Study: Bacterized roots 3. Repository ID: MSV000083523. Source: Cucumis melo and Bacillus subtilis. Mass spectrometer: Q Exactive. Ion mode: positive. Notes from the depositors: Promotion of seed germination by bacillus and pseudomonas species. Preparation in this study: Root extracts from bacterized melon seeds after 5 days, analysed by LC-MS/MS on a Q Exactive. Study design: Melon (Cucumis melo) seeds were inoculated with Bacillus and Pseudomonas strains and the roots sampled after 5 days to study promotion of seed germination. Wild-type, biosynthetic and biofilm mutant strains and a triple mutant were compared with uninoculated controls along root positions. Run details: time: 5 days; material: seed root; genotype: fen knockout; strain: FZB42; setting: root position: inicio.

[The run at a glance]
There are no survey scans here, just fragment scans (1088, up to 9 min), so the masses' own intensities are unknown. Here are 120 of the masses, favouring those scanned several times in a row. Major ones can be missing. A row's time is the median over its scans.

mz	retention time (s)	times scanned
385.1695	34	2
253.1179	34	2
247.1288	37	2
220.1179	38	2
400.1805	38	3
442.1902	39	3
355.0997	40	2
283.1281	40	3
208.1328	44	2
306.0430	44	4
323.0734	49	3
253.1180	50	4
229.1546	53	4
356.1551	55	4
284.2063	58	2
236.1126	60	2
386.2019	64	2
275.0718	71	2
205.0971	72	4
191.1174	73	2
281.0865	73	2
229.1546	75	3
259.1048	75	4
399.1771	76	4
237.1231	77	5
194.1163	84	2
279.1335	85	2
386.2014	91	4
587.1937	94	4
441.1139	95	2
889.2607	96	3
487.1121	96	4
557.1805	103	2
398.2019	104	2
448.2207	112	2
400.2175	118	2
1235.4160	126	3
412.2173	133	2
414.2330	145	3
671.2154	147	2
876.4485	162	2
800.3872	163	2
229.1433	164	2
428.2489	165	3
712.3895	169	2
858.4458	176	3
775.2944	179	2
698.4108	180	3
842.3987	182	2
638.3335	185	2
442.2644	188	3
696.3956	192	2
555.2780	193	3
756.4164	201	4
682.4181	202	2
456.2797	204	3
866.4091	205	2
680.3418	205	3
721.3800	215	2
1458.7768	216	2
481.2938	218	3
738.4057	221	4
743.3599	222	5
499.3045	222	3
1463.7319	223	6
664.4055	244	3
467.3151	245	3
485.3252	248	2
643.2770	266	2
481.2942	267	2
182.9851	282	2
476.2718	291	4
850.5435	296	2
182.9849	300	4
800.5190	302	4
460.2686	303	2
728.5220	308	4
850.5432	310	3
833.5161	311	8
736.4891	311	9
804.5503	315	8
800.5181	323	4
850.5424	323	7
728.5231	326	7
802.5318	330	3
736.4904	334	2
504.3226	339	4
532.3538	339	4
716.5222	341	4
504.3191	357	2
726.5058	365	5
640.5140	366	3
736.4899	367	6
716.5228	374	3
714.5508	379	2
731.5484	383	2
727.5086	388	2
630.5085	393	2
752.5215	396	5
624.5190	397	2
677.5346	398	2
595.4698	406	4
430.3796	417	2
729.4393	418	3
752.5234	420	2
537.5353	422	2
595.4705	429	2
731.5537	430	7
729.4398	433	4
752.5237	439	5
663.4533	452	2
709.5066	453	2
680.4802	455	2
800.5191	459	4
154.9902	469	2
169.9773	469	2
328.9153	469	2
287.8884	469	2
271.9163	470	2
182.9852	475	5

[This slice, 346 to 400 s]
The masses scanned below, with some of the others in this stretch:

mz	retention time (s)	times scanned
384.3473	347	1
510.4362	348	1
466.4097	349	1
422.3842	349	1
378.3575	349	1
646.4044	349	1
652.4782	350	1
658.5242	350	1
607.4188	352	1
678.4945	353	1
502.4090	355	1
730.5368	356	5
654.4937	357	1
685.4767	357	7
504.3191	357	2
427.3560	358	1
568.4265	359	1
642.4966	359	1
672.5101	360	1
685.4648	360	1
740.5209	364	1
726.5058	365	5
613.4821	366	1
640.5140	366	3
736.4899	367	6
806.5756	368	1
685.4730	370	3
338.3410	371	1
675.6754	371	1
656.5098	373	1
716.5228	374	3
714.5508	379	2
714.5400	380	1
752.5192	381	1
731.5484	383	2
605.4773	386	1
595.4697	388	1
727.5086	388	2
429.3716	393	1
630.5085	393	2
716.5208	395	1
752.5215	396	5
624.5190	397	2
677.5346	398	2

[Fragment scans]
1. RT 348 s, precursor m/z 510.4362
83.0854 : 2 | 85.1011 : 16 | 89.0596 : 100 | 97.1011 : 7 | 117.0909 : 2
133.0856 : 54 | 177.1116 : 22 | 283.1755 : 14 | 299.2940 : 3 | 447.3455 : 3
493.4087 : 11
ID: C27H60NO7+; most likely C27H56O7 as [M+NH4]+. No structure assigned. Likely class: Organooxygen compounds.
Possible structures for C27H56O7 [M+NH4]+ (probability):
CCCCCCCCCCCCCCCOCCOCCOCCOCCOCCOCCO 0.50
something else 0.50
Annotated peaks:
493.4087 C27H57O7+
283.1755 C12H27O7+
97.1011 C7H13+
85.1011 C6H13+

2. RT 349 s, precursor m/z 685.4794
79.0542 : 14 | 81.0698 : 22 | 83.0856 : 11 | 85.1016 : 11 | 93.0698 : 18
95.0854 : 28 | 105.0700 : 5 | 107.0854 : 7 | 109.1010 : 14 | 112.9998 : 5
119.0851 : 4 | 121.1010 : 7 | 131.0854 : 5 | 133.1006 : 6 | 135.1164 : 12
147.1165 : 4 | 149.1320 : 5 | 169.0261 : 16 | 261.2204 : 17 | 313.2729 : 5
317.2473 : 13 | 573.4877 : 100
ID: Tentatively CCC=CCC=CCC=CCCCCCCCC(=O)OC(COC(=O)CCCCCCCCCCCCCCC)COP(=O)(O)OC or a related isomer (C38H69O8P, [M+H]+). Likely class: Glycerophospholipids.
Annotated peaks:
573.4877 C37H65O4+
317.2473 C21H33O2+
313.2729 C19H37O3+
261.2204 C18H29O+
169.0261 C4H10O5P+
149.1320 C11H17+
147.1165 C11H15+
135.1164 C10H15+
133.1006 C10H13+
131.0854 C10H11+
121.1010 C9H13+
112.9998 CH6O4P+
109.1010 C8H13+
107.0854 C8H11+
105.0700 C8H9+
95.0854 C7H11+
93.0698 C7H9+
85.1016 C6H13+
83.0856 C6H11+
81.0698 C6H9+
79.0542 C6H7+

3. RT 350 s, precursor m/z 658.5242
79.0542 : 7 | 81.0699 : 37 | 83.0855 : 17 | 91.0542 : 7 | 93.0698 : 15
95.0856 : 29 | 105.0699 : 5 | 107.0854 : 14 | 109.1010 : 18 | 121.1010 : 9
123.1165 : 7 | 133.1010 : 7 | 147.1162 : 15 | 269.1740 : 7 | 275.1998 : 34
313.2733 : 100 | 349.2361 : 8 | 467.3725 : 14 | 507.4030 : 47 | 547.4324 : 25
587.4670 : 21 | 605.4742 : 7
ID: C37H72NO8+; most likely C37H68O8 as [M+NH4]+. No structure assigned.
Annotated peaks:
605.4742 C37H65O6+
587.4670 C37H63O5+
467.3725 C28H51O5+
349.2361 C21H33O4+
313.2733 C19H37O3+
275.1998 C18H27O2+
269.1740 C15H25O4+
147.1162 C11H15+
133.1010 C10H13+
123.1165 C9H15+
121.1010 C9H13+
109.1010 C8H13+
107.0854 C8H11+
105.0699 C8H9+
95.0856 C7H11+
93.0698 C7H9+
91.0542 C7H7+
83.0855 C6H11+
81.0699 C6H9+
79.0542 C6H7+

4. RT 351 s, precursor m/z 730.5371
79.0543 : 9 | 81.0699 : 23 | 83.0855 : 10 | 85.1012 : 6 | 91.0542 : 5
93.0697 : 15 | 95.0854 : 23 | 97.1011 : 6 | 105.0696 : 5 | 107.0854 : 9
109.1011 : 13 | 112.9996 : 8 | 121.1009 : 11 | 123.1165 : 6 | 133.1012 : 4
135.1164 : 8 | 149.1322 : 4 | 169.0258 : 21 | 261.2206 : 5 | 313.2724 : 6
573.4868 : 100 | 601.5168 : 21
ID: C40H77NO8P+; most likely C40H73O8P as [M+NH4]+. No structure assigned. Likely class: Glycerophospholipids.
Possible structures for C40H73O8P [M+NH4]+ (probability):
CCC=CCC=CCC=CCCCCCCCCCC(=O)OC(COC(=O)CCCCCCCCCCCCCCC)COP(=O)(O)OC 0.10
CCC=CCC=CCC=CCCCCCCCC(=O)OC(COC(=O)CCCCCCCCCCCCCCC)COP(=O)(O)OCCC (in silico) 0.05
CCC=CCC=CCC=CCCCCCCCC(=O)OC(COC(=O)CCCCCCCCCCCCCCCCC)COP(=O)(O)OC 0.04
something else 0.81
Annotated peaks:
601.5168 C39H69O4+
573.4868 C37H65O4+
313.2724 C19H37O3+
261.2206 C18H29O+
169.0258 C4H10O5P+
149.1322 C11H17+
135.1164 C10H15+
133.1012 C10H13+
123.1165 C9H15+
121.1009 C9H13+
112.9996 CH6O4P+
109.1011 C8H13+
107.0854 C8H11+
105.0696 C8H9+
97.1011 C7H13+
95.0854 C7H11+
93.0697 C7H9+
91.0542 C7H7+
85.1012 C6H13+
83.0855 C6H11+
81.0699 C6H9+
79.0543 C6H7+

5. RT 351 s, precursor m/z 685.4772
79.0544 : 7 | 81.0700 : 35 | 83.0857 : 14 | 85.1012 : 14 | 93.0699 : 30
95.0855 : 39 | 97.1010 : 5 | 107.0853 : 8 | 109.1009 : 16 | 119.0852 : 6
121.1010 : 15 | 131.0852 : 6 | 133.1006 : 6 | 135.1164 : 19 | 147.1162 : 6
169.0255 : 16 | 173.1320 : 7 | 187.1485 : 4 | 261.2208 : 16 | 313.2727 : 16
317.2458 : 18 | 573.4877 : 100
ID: Tentatively CCC=CCC=CCC=CCCCCCCCC(=O)OC(COC(=O)CCCCCCCCCCCCCCC)COP(=O)(O)OC or a related isomer (C38H69O8P, [M+H]+). Likely class: Glycerophospholipids.
Annotated peaks:
573.4877 C37H65O4+
317.2458 C21H33O2+
313.2727 C19H37O3+
261.2208 C18H29O+
187.1485 C14H19+
173.1320 C13H17+
169.0255 C4H10O5P+
147.1162 C11H15+
135.1164 C10H15+
133.1006 C10H13+
131.0852 C10H11+
121.1010 C9H13+
119.0852 C9H11+
109.1009 C8H13+
107.0853 C8H11+
97.1010 C7H13+
95.0855 C7H11+
93.0699 C7H9+
85.1012 C6H13+
83.0857 C6H11+
81.0700 C6H9+
79.0544 C6H7+

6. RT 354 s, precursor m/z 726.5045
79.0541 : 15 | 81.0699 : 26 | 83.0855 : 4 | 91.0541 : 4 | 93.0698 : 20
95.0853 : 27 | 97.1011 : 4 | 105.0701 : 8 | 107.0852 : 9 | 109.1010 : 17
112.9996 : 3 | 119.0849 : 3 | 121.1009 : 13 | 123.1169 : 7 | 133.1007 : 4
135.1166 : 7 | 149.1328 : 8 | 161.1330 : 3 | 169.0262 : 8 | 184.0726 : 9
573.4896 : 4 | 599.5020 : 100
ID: Tentative composition C40H73NO8P+.
Annotated peaks:
599.5020 C39H67O4+
184.0726 C5H15NO4P+
169.0262 C4H10O5P+
149.1328 C11H17+
135.1166 C10H15+
133.1007 C10H13+
123.1169 C9H15+
121.1009 C9H13+
109.1010 C8H13+
107.0852 C8H11+
105.0701 C8H9+
95.0853 C7H11+
93.0698 C7H9+
91.0541 C7H7+
81.0699 C6H9+
79.0541 C6H7+

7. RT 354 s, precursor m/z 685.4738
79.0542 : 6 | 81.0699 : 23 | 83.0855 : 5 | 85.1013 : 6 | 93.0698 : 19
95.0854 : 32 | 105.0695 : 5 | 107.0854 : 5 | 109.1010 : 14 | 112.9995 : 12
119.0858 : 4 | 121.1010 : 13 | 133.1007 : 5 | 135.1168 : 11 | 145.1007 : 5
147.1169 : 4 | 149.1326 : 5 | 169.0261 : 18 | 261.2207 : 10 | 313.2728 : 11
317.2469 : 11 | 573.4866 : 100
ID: Low-mass fragments fit 145.1007 C11H13+, 135.1168 C10H15+, 121.1010 C9H13+, 109.1010 C8H13+, 105.0695 C8H9+, 95.0854 C7H11+, 93.0698 C7H9+, 85.1013 C6H13+, 81.0699 C6H9+, 79.0542 C6H7+.

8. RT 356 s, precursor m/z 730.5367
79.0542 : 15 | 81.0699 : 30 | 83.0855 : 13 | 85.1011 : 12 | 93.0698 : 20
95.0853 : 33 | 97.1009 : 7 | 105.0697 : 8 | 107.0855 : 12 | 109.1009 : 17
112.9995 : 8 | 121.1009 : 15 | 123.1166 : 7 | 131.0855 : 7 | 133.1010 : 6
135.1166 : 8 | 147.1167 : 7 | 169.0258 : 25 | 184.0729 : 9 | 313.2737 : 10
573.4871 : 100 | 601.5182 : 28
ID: C40H77NO8P+; most likely C40H73O8P as [M+NH4]+. No structure assigned. Likely class: Glycerophospholipids.
Possible structures for C40H73O8P [M+NH4]+ (probability):
CCC=CCC=CCC=CCCCCCCCCCC(=O)OC(COC(=O)CCCCCCCCCCCCCCC)COP(=O)(O)OC 0.10
CCC=CCC=CCC=CCCCCCCCC(=O)OC(COC(=O)CCCCCCCCCCCCCCC)COP(=O)(O)OCCC (in silico) 0.05
CCC=CCC=CCC=CCCCCCCCC(=O)OC(COC(=O)CCCCCCCCCCCCCCCCC)COP(=O)(O)OC 0.04
something else 0.81
Annotated peaks:
601.5182 C39H69O4+
573.4871 C37H65O4+
313.2737 C19H37O3+
184.0729 C5H15NO4P+
169.0258 C4H10O5P+
147.1167 C11H15+
135.1166 C10H15+
133.1010 C10H13+
131.0855 C10H11+
123.1166 C9H15+
121.1009 C9H13+
112.9995 CH6O4P+
109.1009 C8H13+
107.0855 C8H11+
105.0697 C8H9+
97.1009 C7H13+
95.0853 C7H11+
93.0698 C7H9+
85.1011 C6H13+
83.0855 C6H11+
81.0699 C6H9+
79.0542 C6H7+

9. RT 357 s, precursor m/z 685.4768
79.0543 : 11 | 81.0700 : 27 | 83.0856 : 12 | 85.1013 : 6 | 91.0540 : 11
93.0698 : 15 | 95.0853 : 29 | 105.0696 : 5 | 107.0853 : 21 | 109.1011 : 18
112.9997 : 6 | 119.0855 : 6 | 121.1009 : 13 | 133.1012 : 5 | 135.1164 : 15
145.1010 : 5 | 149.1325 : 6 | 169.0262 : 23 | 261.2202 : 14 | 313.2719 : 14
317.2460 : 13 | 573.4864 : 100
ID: Tentatively CCC=CCC=CCC=CCCCCCCCC(=O)OC(COC(=O)CCCCCCCCCCCCCCC)COP(=O)(O)OC or a related isomer (C38H69O8P, [M+H]+). Likely class: Glycerophospholipids.
Annotated peaks:
573.4864 C37H65O4+
317.2460 C21H33O2+
261.2202 C18H29O+
169.0262 C4H10O5P+
149.1325 C11H17+
145.1010 C11H13+
135.1164 C10H15+
133.1012 C10H13+
121.1009 C9H13+
119.0855 C9H11+
112.9997 CH6O4P+
109.1011 C8H13+
107.0853 C8H11+
105.0696 C8H9+
95.0853 C7H11+
93.0698 C7H9+
91.0540 C7H7+
85.1013 C6H13+
83.0856 C6H11+
81.0700 C6H9+
79.0543 C6H7+

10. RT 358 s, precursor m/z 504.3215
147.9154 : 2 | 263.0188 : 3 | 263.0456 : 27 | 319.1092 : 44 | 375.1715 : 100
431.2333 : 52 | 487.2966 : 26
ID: Tentatively CC(C)(C)c1cc2c(c(C(C)(C)C)c1)OP(=O)(O)Oc1c(cc(C(C)(C)C)cc1C(C)(C)C)C2 (C29H43O4P, [M+NH4]+).
Possible structures for C29H43O4P [M+NH4]+ (probability):
CC(C)(C)c1cc2c(c(C(C)(C)C)c1)OP(=O)(O)Oc1c(cc(C(C)(C)C)cc1C(C)(C)C)C2 0.63
something else 0.37
Annotated peaks:
487.2966 C29H44O4P+
431.2333 C25H36O4P+
375.1715 C21H28O4P+
319.1092 C17H20O4P+
263.0456 C13H12O4P+

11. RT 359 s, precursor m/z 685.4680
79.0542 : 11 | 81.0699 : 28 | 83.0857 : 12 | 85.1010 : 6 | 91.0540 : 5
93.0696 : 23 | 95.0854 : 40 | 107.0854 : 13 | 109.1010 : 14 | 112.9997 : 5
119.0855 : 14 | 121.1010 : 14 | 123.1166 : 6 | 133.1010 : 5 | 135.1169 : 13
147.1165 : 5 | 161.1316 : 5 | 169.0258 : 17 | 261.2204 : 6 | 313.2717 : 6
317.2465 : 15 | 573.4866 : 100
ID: Low-mass fragments fit 161.1316 C12H17+, 147.1165 C11H15+, 135.1169 C10H15+, 123.1166 C9H15+, 121.1010 C9H13+, 119.0855 C9H11+, 109.1010 C8H13+, 107.0854 C8H11+, 95.0854 C7H11+, 93.0696 C7H9+, 91.0540 C7H7+, 85.1010 C6H13+, 83.0857 C6H11+, 81.0699 C6H9+, 79.0542 C6H7+.

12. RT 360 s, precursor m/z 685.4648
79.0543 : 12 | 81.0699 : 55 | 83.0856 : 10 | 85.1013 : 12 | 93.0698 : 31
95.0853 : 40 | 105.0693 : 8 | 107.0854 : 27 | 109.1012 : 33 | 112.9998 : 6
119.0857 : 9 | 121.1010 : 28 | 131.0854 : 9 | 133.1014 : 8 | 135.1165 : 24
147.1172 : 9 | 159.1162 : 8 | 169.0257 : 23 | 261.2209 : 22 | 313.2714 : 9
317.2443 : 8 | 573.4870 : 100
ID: Tentatively COc1cc(C=CC(=O)OCCCCCCCCCCCCCCCCCCCCCCCCCC(=O)OCC(O)CO)ccc1O or a related isomer (C39H66O8, [M+Na]+). Another ion of the same compound would help confirm this.
Annotated peaks:
573.4870 C37H65O4+
317.2443 C19H34NaO2+
261.2209 C18H29O+
169.0257 C9H6NaO2+
159.1162 C12H15+
147.1172 C11H15+
135.1165 C10H15+
133.1014 C10H13+
131.0854 C10H11+
121.1010 C9H13+
119.0857 C9H11+
109.1012 C8H13+
107.0854 C8H11+
105.0693 C8H9+
95.0853 C7H11+
93.0698 C7H9+
85.1013 C6H13+
83.0856 C6H11+
81.0699 C6H9+
79.0543 C6H7+

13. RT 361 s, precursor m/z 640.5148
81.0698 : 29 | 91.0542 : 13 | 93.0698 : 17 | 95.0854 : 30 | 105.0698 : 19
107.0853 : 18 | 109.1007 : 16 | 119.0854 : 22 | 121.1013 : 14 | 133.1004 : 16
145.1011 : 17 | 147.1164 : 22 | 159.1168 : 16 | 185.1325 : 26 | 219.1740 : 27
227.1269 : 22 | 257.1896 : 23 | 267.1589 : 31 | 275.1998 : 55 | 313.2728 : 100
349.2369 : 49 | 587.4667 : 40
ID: Tentative composition C37H70NO7+.
Annotated peaks:
587.4667 C37H63O5+
349.2369 C21H33O4+
313.2728 C19H37O3+
275.1998 C18H27O2+
267.1589 C15H23O4+
257.1896 C18H25O+
227.1269 C12H19O4+
219.1740 C15H23O+
185.1325 C14H17+
159.1168 C12H15+
147.1164 C11H15+
145.1011 C11H13+
133.1004 C10H13+
121.1013 C9H13+
119.0854 C9H11+
109.1007 C8H13+
107.0853 C8H11+
105.0698 C8H9+
95.0854 C7H11+
93.0698 C7H9+
91.0542 C7H7+
81.0698 C6H9+

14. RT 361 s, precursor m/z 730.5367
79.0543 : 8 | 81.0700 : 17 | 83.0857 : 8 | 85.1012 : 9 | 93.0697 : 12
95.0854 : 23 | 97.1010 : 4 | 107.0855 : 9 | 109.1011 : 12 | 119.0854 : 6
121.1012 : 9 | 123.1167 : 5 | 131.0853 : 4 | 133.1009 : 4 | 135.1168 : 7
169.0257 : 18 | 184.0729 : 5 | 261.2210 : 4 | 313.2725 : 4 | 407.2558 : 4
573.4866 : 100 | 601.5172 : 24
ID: C40H77NO8P+; most likely C40H73O8P as [M+NH4]+. No structure assigned. Likely class: Glycerophospholipids.
Possible structures for C40H73O8P [M+NH4]+ (probability):
CCC=CCC=CCC=CCCCCCCCCCC(=O)OC(COC(=O)CCCCCCCCCCCCCCC)COP(=O)(O)OC 0.10
CCC=CCC=CCC=CCCCCCCCC(=O)OC(COC(=O)CCCCCCCCCCCCCCC)COP(=O)(O)OCCC (in silico) 0.05
CCC=CCC=CCC=CCCCCCCCC(=O)OC(COC(=O)CCCCCCCCCCCCCCCCC)COP(=O)(O)OC 0.04
something else 0.81
Annotated peaks:
601.5172 C39H69O4+
573.4866 C37H65O4+
313.2725 C19H37O3+
184.0729 C5H15NO4P+
169.0257 C4H10O5P+
135.1168 C10H15+
123.1167 C9H15+
121.1012 C9H13+
119.0854 C9H11+
109.1011 C8H13+
107.0855 C8H11+
97.1010 C7H13+
95.0854 C7H11+
93.0697 C7H9+
85.1012 C6H13+
83.0857 C6H11+
81.0700 C6H9+
79.0543 C6H7+

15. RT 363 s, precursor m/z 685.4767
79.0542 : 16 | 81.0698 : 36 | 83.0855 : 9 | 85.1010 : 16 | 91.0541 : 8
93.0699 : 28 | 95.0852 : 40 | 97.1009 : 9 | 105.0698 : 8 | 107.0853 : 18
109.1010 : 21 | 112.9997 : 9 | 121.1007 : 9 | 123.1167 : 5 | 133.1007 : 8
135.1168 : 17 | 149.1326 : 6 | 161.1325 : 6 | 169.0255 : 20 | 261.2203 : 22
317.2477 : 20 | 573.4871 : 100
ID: Tentatively CCC=CCC=CCC=CCCCCCCCC(=O)OC(COC(=O)CCCCCCCCCCCCCCC)COP(=O)(O)OC or a related isomer (C38H69O8P, [M+H]+). Likely class: Glycerophospholipids.
Annotated peaks:
573.4871 C37H65O4+
317.2477 C21H33O2+
261.2203 C18H29O+
169.0255 C4H10O5P+
161.1325 C12H17+
149.1326 C11H17+
135.1168 C10H15+
133.1007 C10H13+
123.1167 C9H15+
121.1007 C9H13+
112.9997 CH6O4P+
109.1010 C8H13+
107.0853 C8H11+
105.0698 C8H9+
97.1009 C7H13+
95.0852 C7H11+
93.0699 C7H9+
91.0541 C7H7+
85.1010 C6H13+
83.0855 C6H11+
81.0698 C6H9+
79.0542 C6H7+

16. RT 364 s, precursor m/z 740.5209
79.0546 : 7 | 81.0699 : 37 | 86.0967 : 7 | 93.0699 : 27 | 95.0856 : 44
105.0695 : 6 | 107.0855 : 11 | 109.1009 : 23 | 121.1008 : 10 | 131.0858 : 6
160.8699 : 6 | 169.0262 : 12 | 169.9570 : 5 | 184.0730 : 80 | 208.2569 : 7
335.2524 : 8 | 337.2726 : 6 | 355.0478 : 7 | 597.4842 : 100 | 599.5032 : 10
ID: The ion is C41H75NO8P+. Likely class: Glycerophospholipids.
Annotated peaks:
599.5032 C39H67O4+
597.4842 C32H70O7P+
337.2726 C21H37O3+
184.0730 C5H15NO4P+
169.0262 C4H10O5P+
131.0858 C10H11+
121.1008 C9H13+
109.1009 C8H13+
107.0855 C8H11+
105.0695 C8H9+
95.0856 C7H11+
93.0699 C7H9+
86.0967 C5H12N+
81.0699 C6H9+
79.0546 C6H7+

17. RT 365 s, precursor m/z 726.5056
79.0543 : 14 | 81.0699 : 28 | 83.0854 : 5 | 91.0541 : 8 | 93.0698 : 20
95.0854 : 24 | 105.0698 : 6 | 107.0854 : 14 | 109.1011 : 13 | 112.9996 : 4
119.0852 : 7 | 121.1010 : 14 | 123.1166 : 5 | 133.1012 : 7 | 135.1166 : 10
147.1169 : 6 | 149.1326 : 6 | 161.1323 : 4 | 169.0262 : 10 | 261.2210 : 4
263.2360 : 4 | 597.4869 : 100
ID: Tentatively CCC=CCC=CCC=CCCCCCCCC(=O)OC(COC(=O)CCCCCCCC=CCC=CCCCCC)COP(=O)(O)OC or a related isomer (C40H69O8P, [M+NH4]+). Likely class: Glycerophospholipids.
Annotated peaks:
261.2210 C18H29O+
169.0262 C4H10O5P+
149.1326 C11H17+
147.1169 C11H15+
135.1166 C10H15+
133.1012 C10H13+
123.1166 C9H15+
121.1010 C9H13+
119.0852 C9H11+
112.9996 CH6O4P+
109.1011 C8H13+
107.0854 C8H11+
105.0698 C8H9+
95.0854 C7H11+
93.0698 C7H9+
91.0541 C7H7+
83.0854 C6H11+
81.0699 C6H9+
79.0543 C6H7+

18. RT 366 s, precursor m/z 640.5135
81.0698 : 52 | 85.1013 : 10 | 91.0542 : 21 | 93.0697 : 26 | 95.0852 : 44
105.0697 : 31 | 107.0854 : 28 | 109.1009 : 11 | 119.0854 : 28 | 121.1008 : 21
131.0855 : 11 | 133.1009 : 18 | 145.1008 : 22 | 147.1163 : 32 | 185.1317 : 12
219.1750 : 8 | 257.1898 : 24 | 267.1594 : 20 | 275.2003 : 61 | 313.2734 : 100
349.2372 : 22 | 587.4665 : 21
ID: Tentative composition C37H70NO7+.
Annotated peaks:
587.4665 C37H63O5+
349.2372 C21H33O4+
313.2734 C19H37O3+
275.2003 C18H27O2+
267.1594 C15H23O4+
257.1898 C18H25O+
219.1750 C15H23O+
185.1317 C14H17+
147.1163 C11H15+
145.1008 C11H13+
133.1009 C10H13+
131.0855 C10H11+
121.1008 C9H13+
119.0854 C9H11+
109.1009 C8H13+
107.0854 C8H11+
105.0697 C8H9+
95.0852 C7H11+
93.0697 C7H9+
91.0542 C7H7+
85.1013 C6H13+
81.0698 C6H9+

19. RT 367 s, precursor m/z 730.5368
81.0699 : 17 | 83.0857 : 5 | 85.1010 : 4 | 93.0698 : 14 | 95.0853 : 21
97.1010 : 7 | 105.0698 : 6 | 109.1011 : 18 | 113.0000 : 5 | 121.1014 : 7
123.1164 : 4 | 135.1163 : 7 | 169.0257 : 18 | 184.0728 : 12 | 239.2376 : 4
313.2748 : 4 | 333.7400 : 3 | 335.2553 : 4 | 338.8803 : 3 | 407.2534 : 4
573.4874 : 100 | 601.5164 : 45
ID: C40H77NO8P+; most likely C40H73O8P as [M+NH4]+. No structure assigned. Likely class: Glycerophospholipids.
Possible structures for C40H73O8P [M+NH4]+ (probability):
CCC=CCC=CCC=CCCCCCCCCCC(=O)OC(COC(=O)CCCCCCCCCCCCCCC)COP(=O)(O)OC 0.10
CCC=CCC=CCC=CCCCCCCCC(=O)OC(COC(=O)CCCCCCCCCCCCCCC)COP(=O)(O)OCCC (in silico) 0.05
CCC=CCC=CCC=CCCCCCCCC(=O)OC(COC(=O)CCCCCCCCCCCCCCCCC)COP(=O)(O)OC 0.04
something else 0.81
Annotated peaks:
601.5164 C39H69O4+
573.4874 C37H65O4+
407.2534 C20H40O6P+
239.2376 C16H31O+
184.0728 C5H15NO4P+
169.0257 C4H10O5P+
135.1163 C10H15+
121.1014 C9H13+
113.0000 CH6O4P+
109.1011 C8H13+
105.0698 C8H9+
97.1010 C7H13+
95.0853 C7H11+
93.0698 C7H9+
85.1010 C6H13+
83.0857 C6H11+
81.0699 C6H9+

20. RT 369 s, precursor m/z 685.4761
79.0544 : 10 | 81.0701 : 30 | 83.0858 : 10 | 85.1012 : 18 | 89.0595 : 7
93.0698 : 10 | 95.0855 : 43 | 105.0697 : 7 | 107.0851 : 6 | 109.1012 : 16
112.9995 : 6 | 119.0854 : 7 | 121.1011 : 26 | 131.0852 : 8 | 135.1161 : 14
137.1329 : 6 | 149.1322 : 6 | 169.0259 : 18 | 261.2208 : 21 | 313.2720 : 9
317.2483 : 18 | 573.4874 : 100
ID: Tentatively CCC=CCC=CCC=CCCCCCCCC(=O)OC(COC(=O)CCCCCCCCCCCCCCC)COP(=O)(O)OC or a related isomer (C38H69O8P, [M+H]+). Likely class: Glycerophospholipids.
Annotated peaks:
573.4874 C37H65O4+
317.2483 C21H33O2+
313.2720 C19H37O3+
261.2208 C18H29O+
169.0259 C4H10O5P+
149.1322 C11H17+
137.1329 C10H17+
135.1161 C10H15+
131.0852 C10H11+
121.1011 C9H13+
119.0854 C9H11+
112.9995 CH6O4P+
109.1012 C8H13+
107.0851 C8H11+
105.0697 C8H9+
95.0855 C7H11+
93.0698 C7H9+
85.1012 C6H13+
83.0858 C6H11+
81.0701 C6H9+
79.0544 C6H7+

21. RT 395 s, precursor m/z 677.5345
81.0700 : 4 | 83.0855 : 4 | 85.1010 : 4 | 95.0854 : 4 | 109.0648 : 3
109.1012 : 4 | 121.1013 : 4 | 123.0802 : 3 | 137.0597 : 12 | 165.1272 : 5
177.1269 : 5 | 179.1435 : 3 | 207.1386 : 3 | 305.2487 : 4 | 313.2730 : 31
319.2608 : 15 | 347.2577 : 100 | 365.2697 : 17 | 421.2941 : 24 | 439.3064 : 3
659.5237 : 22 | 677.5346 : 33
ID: Tentative composition C41H73O7+.
Annotated peaks:
677.5346 precursor
659.5237 C41H71O6+
421.2941 C25H41O5+
347.2577 C22H35O3+
313.2730 C19H37O3+
177.1269 C12H17O+
165.1272 C11H17O+
137.0597 C8H9O2+

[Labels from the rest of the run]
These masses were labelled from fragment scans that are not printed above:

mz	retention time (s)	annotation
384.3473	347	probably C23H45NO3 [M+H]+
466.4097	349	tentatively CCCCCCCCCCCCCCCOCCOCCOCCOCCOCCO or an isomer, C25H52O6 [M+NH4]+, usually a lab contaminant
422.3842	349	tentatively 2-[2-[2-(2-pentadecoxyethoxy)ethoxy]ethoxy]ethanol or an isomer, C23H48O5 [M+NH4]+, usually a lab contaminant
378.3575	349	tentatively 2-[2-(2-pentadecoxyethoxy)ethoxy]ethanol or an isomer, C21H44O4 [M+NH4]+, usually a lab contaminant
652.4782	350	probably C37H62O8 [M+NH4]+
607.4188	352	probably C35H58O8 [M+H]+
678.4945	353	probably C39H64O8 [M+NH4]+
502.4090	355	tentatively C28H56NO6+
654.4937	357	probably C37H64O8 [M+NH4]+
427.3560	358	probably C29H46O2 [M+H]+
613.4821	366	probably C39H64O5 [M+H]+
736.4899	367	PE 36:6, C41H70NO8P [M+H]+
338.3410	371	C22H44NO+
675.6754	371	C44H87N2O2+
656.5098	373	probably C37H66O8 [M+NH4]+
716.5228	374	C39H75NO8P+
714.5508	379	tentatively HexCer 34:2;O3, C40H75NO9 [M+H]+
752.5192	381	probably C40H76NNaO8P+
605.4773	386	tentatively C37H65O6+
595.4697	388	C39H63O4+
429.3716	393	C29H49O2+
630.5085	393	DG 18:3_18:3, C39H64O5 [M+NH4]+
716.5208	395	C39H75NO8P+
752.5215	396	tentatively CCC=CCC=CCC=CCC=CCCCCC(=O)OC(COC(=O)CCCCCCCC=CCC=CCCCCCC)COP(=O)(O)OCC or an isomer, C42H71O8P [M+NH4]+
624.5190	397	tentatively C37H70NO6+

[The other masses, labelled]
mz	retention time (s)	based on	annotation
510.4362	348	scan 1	probably C27H56O7 [M+NH4]+
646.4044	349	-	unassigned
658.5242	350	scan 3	probably C37H68O8 [M+NH4]+
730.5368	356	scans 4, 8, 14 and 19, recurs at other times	probably C40H73O8P [M+NH4]+ (perhaps background, or a peak's tail)
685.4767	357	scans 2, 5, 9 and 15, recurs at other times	tentatively CCC=CCC=CCC=CCCCCCCCC(=O)OC(COC(=O)CCCCCCCCCCCCCCC)COP(=O)(O)OC or an isomer, C38H69O8P [M+H]+ (perhaps background, or a peak's tail)
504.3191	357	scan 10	tentatively CC(C)(C)c1cc2c(c(C(C)(C)C)c1)OP(=O)(O)Oc1c(cc(C(C)(C)C)cc1C(C)(C)C)C2, C29H43O4P [M+NH4]+, usually a lab contaminant
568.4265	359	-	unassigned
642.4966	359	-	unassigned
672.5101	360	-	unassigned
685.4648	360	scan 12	tentatively COc1cc(C=CC(=O)OCCCCCCCCCCCCCCCCCCCCCCCCCC(=O)OCC(O)CO)ccc1O or an isomer, C39H66O8 [M+Na]+
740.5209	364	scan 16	C41H75NO8P+
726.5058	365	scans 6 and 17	tentatively CCC=CCC=CCC=CCCCCCCCC(=O)OC(COC(=O)CCCCCCCC=CCC=CCCCCC)COP(=O)(O)OC or an isomer, C40H69O8P [M+NH4]+
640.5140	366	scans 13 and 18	tentatively C37H70NO7+
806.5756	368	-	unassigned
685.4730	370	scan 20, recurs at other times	tentatively CCC=CCC=CCC=CCCCCCCCC(=O)OC(COC(=O)CCCCCCCCCCCCCCC)COP(=O)(O)OC or an isomer, C38H69O8P [M+H]+ (perhaps background, or a peak's tail)
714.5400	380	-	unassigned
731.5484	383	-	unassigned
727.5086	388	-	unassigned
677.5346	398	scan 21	tentatively C41H73O7+